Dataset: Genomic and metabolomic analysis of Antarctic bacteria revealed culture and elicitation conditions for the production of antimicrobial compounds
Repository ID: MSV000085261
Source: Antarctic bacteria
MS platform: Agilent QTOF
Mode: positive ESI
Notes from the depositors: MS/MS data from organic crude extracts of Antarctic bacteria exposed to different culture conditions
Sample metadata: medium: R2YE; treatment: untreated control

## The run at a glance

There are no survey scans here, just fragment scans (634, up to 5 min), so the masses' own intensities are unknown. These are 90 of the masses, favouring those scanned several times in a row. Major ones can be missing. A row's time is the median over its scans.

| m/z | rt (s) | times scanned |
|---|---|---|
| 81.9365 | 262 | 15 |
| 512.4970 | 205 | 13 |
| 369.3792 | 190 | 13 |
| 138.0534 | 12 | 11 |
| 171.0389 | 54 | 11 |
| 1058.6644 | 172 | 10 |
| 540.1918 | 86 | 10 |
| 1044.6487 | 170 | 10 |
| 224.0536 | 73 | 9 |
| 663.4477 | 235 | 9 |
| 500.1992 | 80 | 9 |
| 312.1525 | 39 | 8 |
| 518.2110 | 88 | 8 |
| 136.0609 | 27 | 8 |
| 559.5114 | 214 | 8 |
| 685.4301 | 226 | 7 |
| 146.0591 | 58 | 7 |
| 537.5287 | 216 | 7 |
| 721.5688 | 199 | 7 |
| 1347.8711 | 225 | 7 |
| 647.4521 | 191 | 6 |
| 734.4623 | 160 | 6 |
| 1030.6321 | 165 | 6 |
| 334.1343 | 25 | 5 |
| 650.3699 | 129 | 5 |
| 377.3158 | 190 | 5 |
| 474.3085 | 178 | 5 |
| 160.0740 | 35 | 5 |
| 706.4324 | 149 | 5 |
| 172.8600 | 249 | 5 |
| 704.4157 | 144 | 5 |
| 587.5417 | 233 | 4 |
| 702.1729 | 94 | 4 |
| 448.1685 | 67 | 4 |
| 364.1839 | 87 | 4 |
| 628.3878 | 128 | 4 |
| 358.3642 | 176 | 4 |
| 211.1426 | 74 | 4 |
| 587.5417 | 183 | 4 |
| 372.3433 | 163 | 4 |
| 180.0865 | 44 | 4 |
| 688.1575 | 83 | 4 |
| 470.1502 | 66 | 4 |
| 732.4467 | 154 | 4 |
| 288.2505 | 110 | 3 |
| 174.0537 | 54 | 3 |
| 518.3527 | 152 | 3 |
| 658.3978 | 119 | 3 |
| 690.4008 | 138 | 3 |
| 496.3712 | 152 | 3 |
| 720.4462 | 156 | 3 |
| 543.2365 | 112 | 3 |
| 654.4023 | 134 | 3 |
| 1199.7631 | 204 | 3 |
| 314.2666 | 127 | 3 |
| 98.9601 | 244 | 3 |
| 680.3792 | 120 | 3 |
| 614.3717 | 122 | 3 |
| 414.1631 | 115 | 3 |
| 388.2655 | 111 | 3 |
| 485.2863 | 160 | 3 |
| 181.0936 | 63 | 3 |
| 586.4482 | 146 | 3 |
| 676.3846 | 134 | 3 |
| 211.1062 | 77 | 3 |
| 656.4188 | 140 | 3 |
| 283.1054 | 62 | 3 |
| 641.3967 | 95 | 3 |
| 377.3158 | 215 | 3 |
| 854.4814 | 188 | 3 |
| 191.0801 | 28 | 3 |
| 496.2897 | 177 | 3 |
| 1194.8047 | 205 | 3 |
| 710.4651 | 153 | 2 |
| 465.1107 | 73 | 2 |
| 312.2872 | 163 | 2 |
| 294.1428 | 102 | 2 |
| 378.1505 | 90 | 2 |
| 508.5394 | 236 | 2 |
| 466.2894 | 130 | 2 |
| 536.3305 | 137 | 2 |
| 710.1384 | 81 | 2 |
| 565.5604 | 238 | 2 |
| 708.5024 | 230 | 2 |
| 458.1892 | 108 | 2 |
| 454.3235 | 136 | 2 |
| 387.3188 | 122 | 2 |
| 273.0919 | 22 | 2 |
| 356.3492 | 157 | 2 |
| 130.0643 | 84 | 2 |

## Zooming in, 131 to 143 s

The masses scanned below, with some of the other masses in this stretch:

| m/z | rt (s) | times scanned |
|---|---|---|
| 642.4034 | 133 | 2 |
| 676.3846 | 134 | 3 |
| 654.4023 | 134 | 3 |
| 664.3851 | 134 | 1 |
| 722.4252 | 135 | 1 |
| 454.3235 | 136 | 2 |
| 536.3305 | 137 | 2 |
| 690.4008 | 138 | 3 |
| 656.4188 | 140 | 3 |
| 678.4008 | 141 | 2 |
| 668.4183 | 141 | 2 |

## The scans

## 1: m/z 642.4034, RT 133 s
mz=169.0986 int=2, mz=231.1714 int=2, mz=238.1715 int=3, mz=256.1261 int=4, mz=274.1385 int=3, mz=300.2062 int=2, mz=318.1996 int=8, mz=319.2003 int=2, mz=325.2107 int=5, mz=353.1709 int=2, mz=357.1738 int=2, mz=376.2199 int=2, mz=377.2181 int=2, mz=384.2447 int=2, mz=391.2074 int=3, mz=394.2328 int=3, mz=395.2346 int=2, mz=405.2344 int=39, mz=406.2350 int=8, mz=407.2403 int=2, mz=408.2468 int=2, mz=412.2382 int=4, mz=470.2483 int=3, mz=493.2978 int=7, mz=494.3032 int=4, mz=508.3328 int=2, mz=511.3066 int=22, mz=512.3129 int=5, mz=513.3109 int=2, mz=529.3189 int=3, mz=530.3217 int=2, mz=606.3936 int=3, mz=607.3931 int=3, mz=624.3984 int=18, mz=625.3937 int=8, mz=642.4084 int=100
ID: Likely formula C31H55N5O9 ([M+H]+, ion C31H56N5O9+).
Chance of each structure for C31H55N5O9 [M+H]+:
  49% Stephensiolide D, CCCCCCCCCC(=O)NC1C(=O)NC(CO)C(=O)NC(CO)C(=O)NC(C(C)C)C(=O)NC(C(C)CC)C(=O)OC1C
  51% other
Assigned peaks:
  274.1385 C11H20N3O5+
  300.2062 C18H26N3O+
  318.1996 C14H28N3O5+
  325.2107 C17H29N2O4+
  357.1738 C15H25N4O6+
  394.2328 C20H32N3O5+
  395.2346 C17H35N2O8+
  412.2382 C15H34N5O8+
  470.2483 C22H36N3O8+
  511.3066 C25H43N4O7+
  529.3189 C25H45N4O8+
  624.3984 C31H54N5O8+ (H2O lost)
  642.4084 C31H56N5O9+ (precursor)

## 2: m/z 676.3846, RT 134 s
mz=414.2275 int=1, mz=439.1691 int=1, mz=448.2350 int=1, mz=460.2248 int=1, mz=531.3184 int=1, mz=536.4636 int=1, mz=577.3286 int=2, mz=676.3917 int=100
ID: Tentative composition C32H55N5NaO9+. Another ion of the same compound would help confirm this.

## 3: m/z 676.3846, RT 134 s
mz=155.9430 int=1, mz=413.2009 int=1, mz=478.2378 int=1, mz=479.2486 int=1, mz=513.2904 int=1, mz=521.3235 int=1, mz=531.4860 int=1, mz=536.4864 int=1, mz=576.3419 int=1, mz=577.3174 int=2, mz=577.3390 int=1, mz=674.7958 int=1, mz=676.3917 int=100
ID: Tentative composition C32H55N5NaO9+. Another ion of the same compound would help confirm this.
Assigned peaks:
  576.3419 C29H46N5O7+
  676.3917 C32H55N5NaO9+ (precursor)

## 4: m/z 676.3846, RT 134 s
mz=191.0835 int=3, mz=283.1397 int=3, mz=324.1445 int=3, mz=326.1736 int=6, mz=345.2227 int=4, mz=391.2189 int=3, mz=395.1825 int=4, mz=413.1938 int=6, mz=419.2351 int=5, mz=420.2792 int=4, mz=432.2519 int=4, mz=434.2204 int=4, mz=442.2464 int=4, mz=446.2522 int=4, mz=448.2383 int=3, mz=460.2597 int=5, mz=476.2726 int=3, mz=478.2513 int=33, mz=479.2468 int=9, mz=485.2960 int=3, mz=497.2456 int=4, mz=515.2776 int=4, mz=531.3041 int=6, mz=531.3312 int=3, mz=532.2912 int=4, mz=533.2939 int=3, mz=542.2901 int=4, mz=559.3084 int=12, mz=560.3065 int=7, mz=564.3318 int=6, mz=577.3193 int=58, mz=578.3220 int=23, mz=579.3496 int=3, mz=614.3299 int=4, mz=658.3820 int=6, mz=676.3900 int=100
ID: Tentative composition C32H55N5NaO9+. Another ion of the same compound would help confirm this.
Assigned peaks:
  542.2901 C26H41N5NaO6+
  658.3820 C32H53N5NaO8+ (H2O lost)
  676.3900 C32H55N5NaO9+ (precursor)

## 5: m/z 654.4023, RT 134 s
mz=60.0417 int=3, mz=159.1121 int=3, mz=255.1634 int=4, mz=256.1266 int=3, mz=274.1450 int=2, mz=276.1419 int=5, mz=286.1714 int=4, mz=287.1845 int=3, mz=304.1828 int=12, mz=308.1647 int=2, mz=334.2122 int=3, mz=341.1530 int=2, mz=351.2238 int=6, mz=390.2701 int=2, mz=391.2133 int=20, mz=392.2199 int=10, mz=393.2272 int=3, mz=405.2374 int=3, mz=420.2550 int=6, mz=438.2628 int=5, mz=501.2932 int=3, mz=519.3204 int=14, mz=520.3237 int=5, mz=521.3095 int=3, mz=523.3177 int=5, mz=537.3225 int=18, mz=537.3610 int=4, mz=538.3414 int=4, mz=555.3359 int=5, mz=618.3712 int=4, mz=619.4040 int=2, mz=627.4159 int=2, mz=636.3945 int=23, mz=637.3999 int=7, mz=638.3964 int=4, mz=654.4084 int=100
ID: Tentative composition C32H56N5O9+.
Chance of each structure for C32H55N5O9 [M+H]+:
  32% Stephensiolide E, CCCCCCC=CCCCC(=O)NC1C(=O)NC(CO)C(=O)NC(CO)C(=O)NC(C(C)C)C(=O)NC(C(C)C)C(=O)OC1C
  68% other
Assigned peaks:
  159.1121 C7H15N2O2+
  255.1634 C8H23N4O5+
  286.1714 C8H24N5O6+
  308.1647 C20H22NO2+
  391.2133 C22H31O6+
  392.2199 C20H30N3O5+
  393.2272 C22H33O6+
  405.2374 C22H33N2O5+
  438.2628 C22H36N3O6+
  501.2932 C23H41N4O8+
  519.3204 C27H43N4O6+
  523.3177 C31H43N2O5+
  537.3225 C27H45N4O7+
  537.3610 C28H49N4O6+
  555.3359 C27H47N4O8+ (C5H9NO lost)
  636.3945 C32H54N5O8+ (H2O lost)
  654.4084 C32H56N5O9+ (precursor)

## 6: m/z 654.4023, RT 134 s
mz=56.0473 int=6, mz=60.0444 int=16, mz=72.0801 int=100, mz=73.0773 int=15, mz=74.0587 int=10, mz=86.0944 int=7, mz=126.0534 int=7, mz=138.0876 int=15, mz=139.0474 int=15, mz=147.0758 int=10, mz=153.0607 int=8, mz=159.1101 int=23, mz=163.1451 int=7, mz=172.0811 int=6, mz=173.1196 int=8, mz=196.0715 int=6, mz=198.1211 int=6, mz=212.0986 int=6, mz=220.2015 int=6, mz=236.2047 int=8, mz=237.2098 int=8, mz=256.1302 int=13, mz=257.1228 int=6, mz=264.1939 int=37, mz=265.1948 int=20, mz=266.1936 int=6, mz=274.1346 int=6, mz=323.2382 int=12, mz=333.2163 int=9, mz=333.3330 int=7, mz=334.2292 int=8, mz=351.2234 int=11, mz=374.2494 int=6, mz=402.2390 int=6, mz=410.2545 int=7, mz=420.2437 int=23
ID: Tentative composition C32H56N5O9+. A better scan would help confirm this.
Chance of each structure for C32H55N5O9 [M+H]+:
  24% Stephensiolide E, CCCCCCC=CCCCC(=O)NC1C(=O)NC(CO)C(=O)NC(CO)C(=O)NC(C(C)C)C(=O)NC(C(C)C)C(=O)OC1C
  76% other
Assigned peaks:
  60.0444 C2H6NO+
  72.0801 C4H10N+
  73.0773 C3H9N2+
  138.0876 C3H12N3O3+
  147.0758 C5H11N2O3+
  163.1451 C7H19N2O2+
  172.0811 C5H10N5O2+
  196.0715 C8H10N3O3+
  198.1211 C9H16N3O2+
  220.2015 C10H26N3O2+
  264.1939 C16H26NO2+
  265.1948 C20H25+
  266.1936 C12H28NO5+
  323.2382 C23H31O+
  333.2163 C19H29N2O3+
  374.2494 C19H36NO6+
  402.2390 C22H32N3O4+
  410.2545 C22H36NO6+

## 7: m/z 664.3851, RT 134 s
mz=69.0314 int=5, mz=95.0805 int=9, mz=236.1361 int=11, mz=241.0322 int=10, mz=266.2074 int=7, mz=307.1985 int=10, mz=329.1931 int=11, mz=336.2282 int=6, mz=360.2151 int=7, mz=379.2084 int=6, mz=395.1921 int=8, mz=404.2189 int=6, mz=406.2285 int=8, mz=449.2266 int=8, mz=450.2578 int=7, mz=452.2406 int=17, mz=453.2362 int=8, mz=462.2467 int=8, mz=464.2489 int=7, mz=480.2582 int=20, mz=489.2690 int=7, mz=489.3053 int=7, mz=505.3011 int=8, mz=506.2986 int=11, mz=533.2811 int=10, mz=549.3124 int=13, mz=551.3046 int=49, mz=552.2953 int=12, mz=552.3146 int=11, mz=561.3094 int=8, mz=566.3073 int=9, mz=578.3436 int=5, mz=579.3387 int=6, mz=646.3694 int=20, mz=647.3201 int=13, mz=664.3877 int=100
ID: Appears at about the same time as scan 1, and the two masses fit one molecule, C31H55N5O9, as [M+H]+ there and [M+Na]+ here. The ion is then C31H55N5NaO9+.
Assigned peaks:
  69.0314 C2H6NaO+
  404.2189 C21H30N3O5+
  452.2406 C22H34N3O7+
  453.2362 C21H33N4O7+
  561.3094 C28H46N2NaO8+
  664.3877 C31H55N5NaO9+ (precursor)

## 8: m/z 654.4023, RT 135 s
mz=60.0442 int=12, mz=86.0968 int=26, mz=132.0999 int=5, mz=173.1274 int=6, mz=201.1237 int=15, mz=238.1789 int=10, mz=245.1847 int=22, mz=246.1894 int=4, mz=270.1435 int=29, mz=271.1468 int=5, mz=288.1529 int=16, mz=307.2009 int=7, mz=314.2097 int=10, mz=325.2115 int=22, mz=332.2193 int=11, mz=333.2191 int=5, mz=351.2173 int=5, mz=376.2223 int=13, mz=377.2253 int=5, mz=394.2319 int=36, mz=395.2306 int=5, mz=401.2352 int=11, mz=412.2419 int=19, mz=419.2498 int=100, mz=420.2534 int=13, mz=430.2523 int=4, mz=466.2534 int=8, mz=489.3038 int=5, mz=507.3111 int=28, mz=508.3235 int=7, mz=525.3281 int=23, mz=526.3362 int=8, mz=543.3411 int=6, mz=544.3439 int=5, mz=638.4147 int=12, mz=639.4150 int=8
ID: Tentative composition C32H56N5O9+. A better scan would help confirm this.
Chance of each structure for C32H55N5O9 [M+H]+:
  24% Stephensiolide E, CCCCCCC=CCCCC(=O)NC1C(=O)NC(CO)C(=O)NC(CO)C(=O)NC(C(C)C)C(=O)NC(C(C)C)C(=O)OC1C
  76% other
Assigned peaks:
  60.0442 C2H6NO+
  86.0968 C5H12N+
  173.1274 C8H17N2O2+
  201.1237 C9H17N2O3+
  238.1789 C14H24NO2+
  245.1847 C12H25N2O3+
  270.1435 C12H20N3O4+
  307.2009 C17H27N2O3+
  314.2097 C20H28NO2+
  325.2115 C17H29N2O4+
  376.2223 C20H30N3O4+
  395.2306 C19H31N4O5+

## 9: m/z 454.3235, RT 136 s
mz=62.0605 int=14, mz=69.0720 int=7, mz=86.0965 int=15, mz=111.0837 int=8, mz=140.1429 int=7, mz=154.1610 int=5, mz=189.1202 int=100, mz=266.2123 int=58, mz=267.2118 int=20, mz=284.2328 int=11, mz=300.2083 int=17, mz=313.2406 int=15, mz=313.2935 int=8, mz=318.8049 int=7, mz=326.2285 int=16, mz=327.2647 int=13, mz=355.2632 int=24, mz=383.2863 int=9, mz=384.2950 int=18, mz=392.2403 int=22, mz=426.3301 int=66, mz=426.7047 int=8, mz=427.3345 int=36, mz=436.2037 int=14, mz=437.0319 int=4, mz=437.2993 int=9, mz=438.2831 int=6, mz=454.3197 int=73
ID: Precursor loses CO to 426.3301. By mass alone: 140.1429 C9H18N+, 86.0965 C5H12N+, 62.0605 C2H8NO+. No formula scored well. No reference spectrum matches.

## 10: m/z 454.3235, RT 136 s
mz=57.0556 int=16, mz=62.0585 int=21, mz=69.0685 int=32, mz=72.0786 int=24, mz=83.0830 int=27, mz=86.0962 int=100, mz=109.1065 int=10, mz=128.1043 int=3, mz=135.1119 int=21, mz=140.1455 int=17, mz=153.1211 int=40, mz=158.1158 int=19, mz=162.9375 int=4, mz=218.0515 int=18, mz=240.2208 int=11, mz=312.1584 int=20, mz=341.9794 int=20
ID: Tentative composition C24H44N3O5+. A better scan would help confirm this.
Assigned peaks:
  62.0585 C2H8NO+
  69.0685 C5H9+
  86.0962 C5H12N+
  135.1119 C5H15N2O2+
  158.1158 C8H16NO2+

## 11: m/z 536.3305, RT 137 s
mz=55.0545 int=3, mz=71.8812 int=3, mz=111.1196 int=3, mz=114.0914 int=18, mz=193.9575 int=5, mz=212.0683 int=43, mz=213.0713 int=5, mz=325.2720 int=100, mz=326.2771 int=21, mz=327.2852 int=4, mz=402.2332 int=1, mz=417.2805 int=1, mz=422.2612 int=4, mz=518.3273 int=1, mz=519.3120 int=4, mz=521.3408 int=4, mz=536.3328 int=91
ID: [M+H]+ of C26H50NO8P; a weak lead is CCCCCCCC=CCCCCCCCC(=O)OCC(O)COP(=O)(O)OCCNC(=O)CCC or something close to it. Class: Glycerophospholipids.
Assigned peaks:
  114.0914 C6H12NO+
  325.2720 C20H37O3+
  327.2852 C20H39O3+
  422.2612 C20H41NO6P+
  536.3328 C26H51NO8P+ (precursor)

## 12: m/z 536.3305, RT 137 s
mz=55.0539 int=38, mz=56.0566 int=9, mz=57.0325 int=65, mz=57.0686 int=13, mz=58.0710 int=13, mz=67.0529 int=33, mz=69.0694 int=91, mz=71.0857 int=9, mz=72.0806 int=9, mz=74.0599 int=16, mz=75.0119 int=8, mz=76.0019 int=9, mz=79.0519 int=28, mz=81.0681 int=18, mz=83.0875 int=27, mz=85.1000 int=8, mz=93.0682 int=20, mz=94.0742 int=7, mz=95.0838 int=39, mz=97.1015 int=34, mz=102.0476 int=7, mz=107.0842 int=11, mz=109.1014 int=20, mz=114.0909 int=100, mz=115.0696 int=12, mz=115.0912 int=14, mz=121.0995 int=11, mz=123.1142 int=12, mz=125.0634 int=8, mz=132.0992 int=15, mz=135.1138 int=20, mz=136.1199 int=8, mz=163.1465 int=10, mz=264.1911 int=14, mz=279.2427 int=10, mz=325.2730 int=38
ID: [M+H]+ of C26H50NO8P; a weak lead is CCCCCCCC=CCCCCCCCC(=O)OCC(O)COP(=O)(O)OCCNC(=O)CCC or something close to it. Class: Glycerophospholipids. A better scan would help confirm this.
Assigned peaks:
  55.0539 C4H7+
  57.0325 C3H5O+
  57.0686 C4H9+
  67.0529 C5H7+
  69.0694 C5H9+
  71.0857 C5H11+
  72.0806 C4H10N+
  74.0599 C3H8NO+
  76.0019 CH2NO3+
  81.0681 C6H9+
  85.1000 C6H13+
  93.0682 C7H9+
  95.0838 C7H11+
  97.1015 C7H13+
  107.0842 C8H11+
  109.1014 C8H13+
  114.0909 C6H12NO+
  121.0995 C9H13+
  163.1465 C12H19+
  325.2730 C20H37O3+

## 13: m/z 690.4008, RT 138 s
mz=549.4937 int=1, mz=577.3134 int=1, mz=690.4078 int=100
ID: Ion formula C33H57N5NaO9+; adduct and structure open. A better scan would help confirm this.

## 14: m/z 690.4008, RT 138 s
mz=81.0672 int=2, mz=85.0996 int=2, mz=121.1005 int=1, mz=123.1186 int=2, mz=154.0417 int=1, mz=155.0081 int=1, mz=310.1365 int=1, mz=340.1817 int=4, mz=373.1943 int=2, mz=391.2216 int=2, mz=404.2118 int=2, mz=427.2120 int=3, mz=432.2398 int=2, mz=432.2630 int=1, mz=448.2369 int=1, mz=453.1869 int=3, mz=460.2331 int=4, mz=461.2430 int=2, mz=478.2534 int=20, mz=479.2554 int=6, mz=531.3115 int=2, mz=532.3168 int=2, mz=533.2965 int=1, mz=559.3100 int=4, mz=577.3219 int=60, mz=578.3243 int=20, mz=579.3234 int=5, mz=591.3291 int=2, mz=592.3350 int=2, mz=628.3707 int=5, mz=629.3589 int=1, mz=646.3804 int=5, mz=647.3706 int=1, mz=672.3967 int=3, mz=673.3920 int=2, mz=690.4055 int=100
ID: Likely formula C33H57N5O9 ([M+Na]+, ion C33H57N5NaO9+). Class: Peptidomimetics. A better scan would help confirm this.
Chance of each structure for C33H57N5O9 [M+Na]+:
  24% Stephensiolide F, CCCCCCC=CCCCC(=O)NC1C(=O)NC(CO)C(=O)NC(CO)C(=O)NC(C(C)C)C(=O)NC(C(C)CC)C(=O)OC1C
  76% other
Assigned peaks:
  672.3967 C33H55N5NaO8+ (H2O lost)
  690.4055 C33H57N5NaO9+ (precursor)

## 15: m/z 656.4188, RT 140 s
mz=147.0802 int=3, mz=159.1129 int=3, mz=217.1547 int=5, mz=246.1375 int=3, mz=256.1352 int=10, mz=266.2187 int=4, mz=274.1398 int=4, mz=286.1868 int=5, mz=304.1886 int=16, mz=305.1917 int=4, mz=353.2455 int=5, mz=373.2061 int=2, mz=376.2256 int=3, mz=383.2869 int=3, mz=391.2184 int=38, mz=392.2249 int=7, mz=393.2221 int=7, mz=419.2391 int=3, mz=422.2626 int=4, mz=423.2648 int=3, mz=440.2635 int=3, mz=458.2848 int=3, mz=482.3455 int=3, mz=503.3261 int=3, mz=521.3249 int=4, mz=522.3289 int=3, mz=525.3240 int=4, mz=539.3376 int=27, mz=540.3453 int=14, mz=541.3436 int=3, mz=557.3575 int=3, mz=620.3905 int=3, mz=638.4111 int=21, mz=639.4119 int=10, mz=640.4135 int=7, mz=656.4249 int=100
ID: Tentative composition C32H58N5O9+. A better scan would help confirm this.
Chance of each structure for C32H57N5O9 [M+H]+:
  24% Globomycin, CCCCCCC1OC(=O)CN=C(O)C(C(C)O)N=C(O)C(CO)N=C(O)C(C(C)CC)N=C(O)C(CC(C)C)N(C)C(=O)C1C
  6% Stephensiolide G, CCCCCCCCCCCC(=O)NC1C(=O)NC(CO)C(=O)NC(CO)C(=O)NC(C(C)C)C(=O)NC(C(C)C)C(=O)OC1C
  70% other
Assigned peaks:
  147.0802 C10H11O+
  159.1129 C7H15N2O2+
  217.1547 C10H21N2O3+
  266.2187 C10H28N5O3+
  274.1398 C11H20N3O5+
  286.1868 C12H24N5O3+
  373.2061 C16H29N4O6+
  376.2256 C20H30N3O4+
  423.2648 C19H39N2O8+
  440.2635 C23H38NO7+
  503.3261 C25H47N2O8+
  521.3249 C28H45N2O7+
  525.3240 C26H45N4O7+
  539.3376 C27H47N4O7+
  540.3453 C31H46N3O5+
  557.3575 C27H49N4O8+ (C5H9NO lost)
  638.4111 C32H56N5O8+ (H2O lost)
  656.4249 C32H58N5O9+ (precursor)

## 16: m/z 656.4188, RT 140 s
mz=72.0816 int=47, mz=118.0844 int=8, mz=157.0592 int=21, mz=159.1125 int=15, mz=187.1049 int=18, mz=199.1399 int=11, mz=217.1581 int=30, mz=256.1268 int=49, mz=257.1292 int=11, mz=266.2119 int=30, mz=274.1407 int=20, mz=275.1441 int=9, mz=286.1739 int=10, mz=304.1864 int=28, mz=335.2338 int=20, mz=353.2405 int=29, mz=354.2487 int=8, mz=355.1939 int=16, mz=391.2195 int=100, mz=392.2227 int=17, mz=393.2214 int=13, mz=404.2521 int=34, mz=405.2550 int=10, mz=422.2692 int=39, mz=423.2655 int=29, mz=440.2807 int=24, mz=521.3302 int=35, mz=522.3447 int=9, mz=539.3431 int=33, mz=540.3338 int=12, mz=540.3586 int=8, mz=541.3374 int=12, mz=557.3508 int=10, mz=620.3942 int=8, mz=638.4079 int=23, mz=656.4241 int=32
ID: Tentative composition C32H58N5O9+. A better scan would help confirm this.
Chance of each structure for C32H57N5O9 [M+H]+:
  24% Globomycin, CCCCCCC1OC(=O)CN=C(O)C(C(C)O)N=C(O)C(CO)N=C(O)C(C(C)CC)N=C(O)C(CC(C)C)N(C)C(=O)C1C
  6% Stephensiolide G, CCCCCCCCCCCC(=O)NC1C(=O)NC(CO)C(=O)NC(CO)C(=O)NC(C(C)C)C(=O)NC(C(C)C)C(=O)OC1C
  70% other
Assigned peaks:
  72.0816 C4H10N+
  157.0592 C6H9N2O3+
  159.1125 C7H15N2O2+
  217.1581 C15H21O+
  266.2119 C16H28NO2+
  304.1864 C13H26N3O5+
  422.2692 C20H40NO8+
  423.2655 C19H39N2O8+
  440.2807 C20H42NO9+
  521.3302 C27H45N4O6+
  539.3431 C27H47N4O7+
  540.3338 C26H46N5O7+
  557.3508 C27H49N4O8+ (C5H9NO lost)
  620.3942 C32H54N5O7+ (2 H2O lost)
  638.4079 C32H56N5O8+ (H2O lost)
  656.4241 C32H58N5O9+ (precursor)

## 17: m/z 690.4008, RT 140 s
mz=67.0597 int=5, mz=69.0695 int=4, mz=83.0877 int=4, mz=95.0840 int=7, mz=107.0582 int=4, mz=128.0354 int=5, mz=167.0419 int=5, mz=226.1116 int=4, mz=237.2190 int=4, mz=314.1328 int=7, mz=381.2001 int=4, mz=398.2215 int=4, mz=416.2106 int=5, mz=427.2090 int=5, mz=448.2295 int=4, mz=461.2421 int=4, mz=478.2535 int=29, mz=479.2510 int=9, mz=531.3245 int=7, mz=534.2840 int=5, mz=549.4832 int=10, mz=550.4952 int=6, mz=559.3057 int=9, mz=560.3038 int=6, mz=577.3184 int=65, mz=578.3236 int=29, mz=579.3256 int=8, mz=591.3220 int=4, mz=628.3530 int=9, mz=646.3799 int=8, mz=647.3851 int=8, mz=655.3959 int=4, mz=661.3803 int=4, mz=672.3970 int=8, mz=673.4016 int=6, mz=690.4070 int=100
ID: Likely formula C33H57N5O9 ([M+Na]+, ion C33H57N5NaO9+). Class: Peptidomimetics. A better scan would help confirm this.
Chance of each structure for C33H57N5O9 [M+Na]+:
  24% Stephensiolide F, CCCCCCC=CCCCC(=O)NC1C(=O)NC(CO)C(=O)NC(CO)C(=O)NC(C(C)C)C(=O)NC(C(C)CC)C(=O)OC1C
  76% other
Assigned peaks:
  69.0695 C5H9+
  107.0582 C4H8N2Na+
  128.0354 C5H6NO3+
  226.1116 C5H16N5O5+
  479.2510 C23H35N4O7+
  559.3057 C27H44N4NaO7+
  628.3530 C32H51N3NaO8+ (CH6N2O lost)
  661.3803 C32H54N4NaO9+ (CH3N lost)
  672.3970 C33H55N5NaO8+ (H2O lost)
  690.4070 C33H57N5NaO9+ (precursor)

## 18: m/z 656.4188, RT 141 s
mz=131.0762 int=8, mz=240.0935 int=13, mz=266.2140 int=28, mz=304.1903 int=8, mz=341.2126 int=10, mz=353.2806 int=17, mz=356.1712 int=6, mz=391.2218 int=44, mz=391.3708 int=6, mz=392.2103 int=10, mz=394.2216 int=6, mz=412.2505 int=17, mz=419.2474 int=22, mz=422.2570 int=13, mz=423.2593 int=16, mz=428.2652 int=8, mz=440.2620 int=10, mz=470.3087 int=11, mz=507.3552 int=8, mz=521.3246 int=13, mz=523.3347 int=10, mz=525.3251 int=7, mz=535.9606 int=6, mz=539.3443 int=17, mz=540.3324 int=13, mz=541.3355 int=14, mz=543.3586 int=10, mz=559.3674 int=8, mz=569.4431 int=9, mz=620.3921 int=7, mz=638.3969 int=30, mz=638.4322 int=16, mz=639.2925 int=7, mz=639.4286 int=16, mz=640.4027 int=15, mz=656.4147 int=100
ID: Tentative composition C32H58N5O9+. A better scan would help confirm this.
Chance of each structure for C32H57N5O9 [M+H]+:
  24% Globomycin, CCCCCCC1OC(=O)CN=C(O)C(C(C)O)N=C(O)C(CO)N=C(O)C(C(C)CC)N=C(O)C(CC(C)C)N(C)C(=O)C1C
  6% Stephensiolide G, CCCCCCCCCCCC(=O)NC1C(=O)NC(CO)C(=O)NC(CO)C(=O)NC(C(C)C)C(=O)NC(C(C)C)C(=O)OC1C
  70% other
Assigned peaks:
  240.0935 C5H14N5O6+
  304.1903 C18H26NO3+
  391.2218 C21H31N2O5+
  391.3708 C25H47N2O+
  392.2103 C15H30N5O7+
  394.2216 C21H32NO6+
  419.2474 C18H35N4O7+
  422.2570 C17H36N5O7+
  428.2652 C22H38NO7+
  521.3246 C28H45N2O7+
  525.3251 C26H45N4O7+
  539.3443 C27H47N4O7+
  540.3324 C26H46N5O7+
  543.3586 C28H51N2O8+
  559.3674 C27H51N4O8+ (C5H7NO lost)
  656.4147 C32H58N5O9+ (precursor)

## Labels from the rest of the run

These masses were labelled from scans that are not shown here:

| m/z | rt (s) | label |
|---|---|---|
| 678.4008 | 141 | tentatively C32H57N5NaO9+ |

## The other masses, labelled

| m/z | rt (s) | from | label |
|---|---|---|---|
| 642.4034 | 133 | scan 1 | probably C31H55N5O9 [M+H]+ |
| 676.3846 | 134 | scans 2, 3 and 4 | tentatively C32H55N5NaO9+ |
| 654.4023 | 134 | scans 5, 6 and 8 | tentatively C32H56N5O9+ |
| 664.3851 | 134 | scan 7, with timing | probably [M+Na]+ of the molecule that gives 642.4034 (C31H55N5O9) |
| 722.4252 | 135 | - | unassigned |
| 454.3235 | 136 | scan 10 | tentatively C24H44N3O5+ |
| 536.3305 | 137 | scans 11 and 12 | tentatively CCCCCCCC=CCCCCCCCC(=O)OCC(O)COP(=O)(O)OCCNC(=O)CCC or an isomer, C26H50NO8P [M+H]+ |
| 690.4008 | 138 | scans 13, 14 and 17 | probably C33H57N5O9 [M+Na]+ |
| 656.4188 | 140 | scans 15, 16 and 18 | tentatively C32H58N5O9+ |
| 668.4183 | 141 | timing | probably [M+H]+ of the molecule that gives 690.4008 (C33H57N5O9) |

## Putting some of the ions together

- At 133 s, 2 masses probably come from one molecule, C31H55N5O9: 642.4034 [M+H]+ and 664.3851 [M+Na]+.
- At 138 s, 2 masses probably come from one molecule, C33H57N5O9: 690.4008 [M+Na]+ and 668.4183 [M+H]+.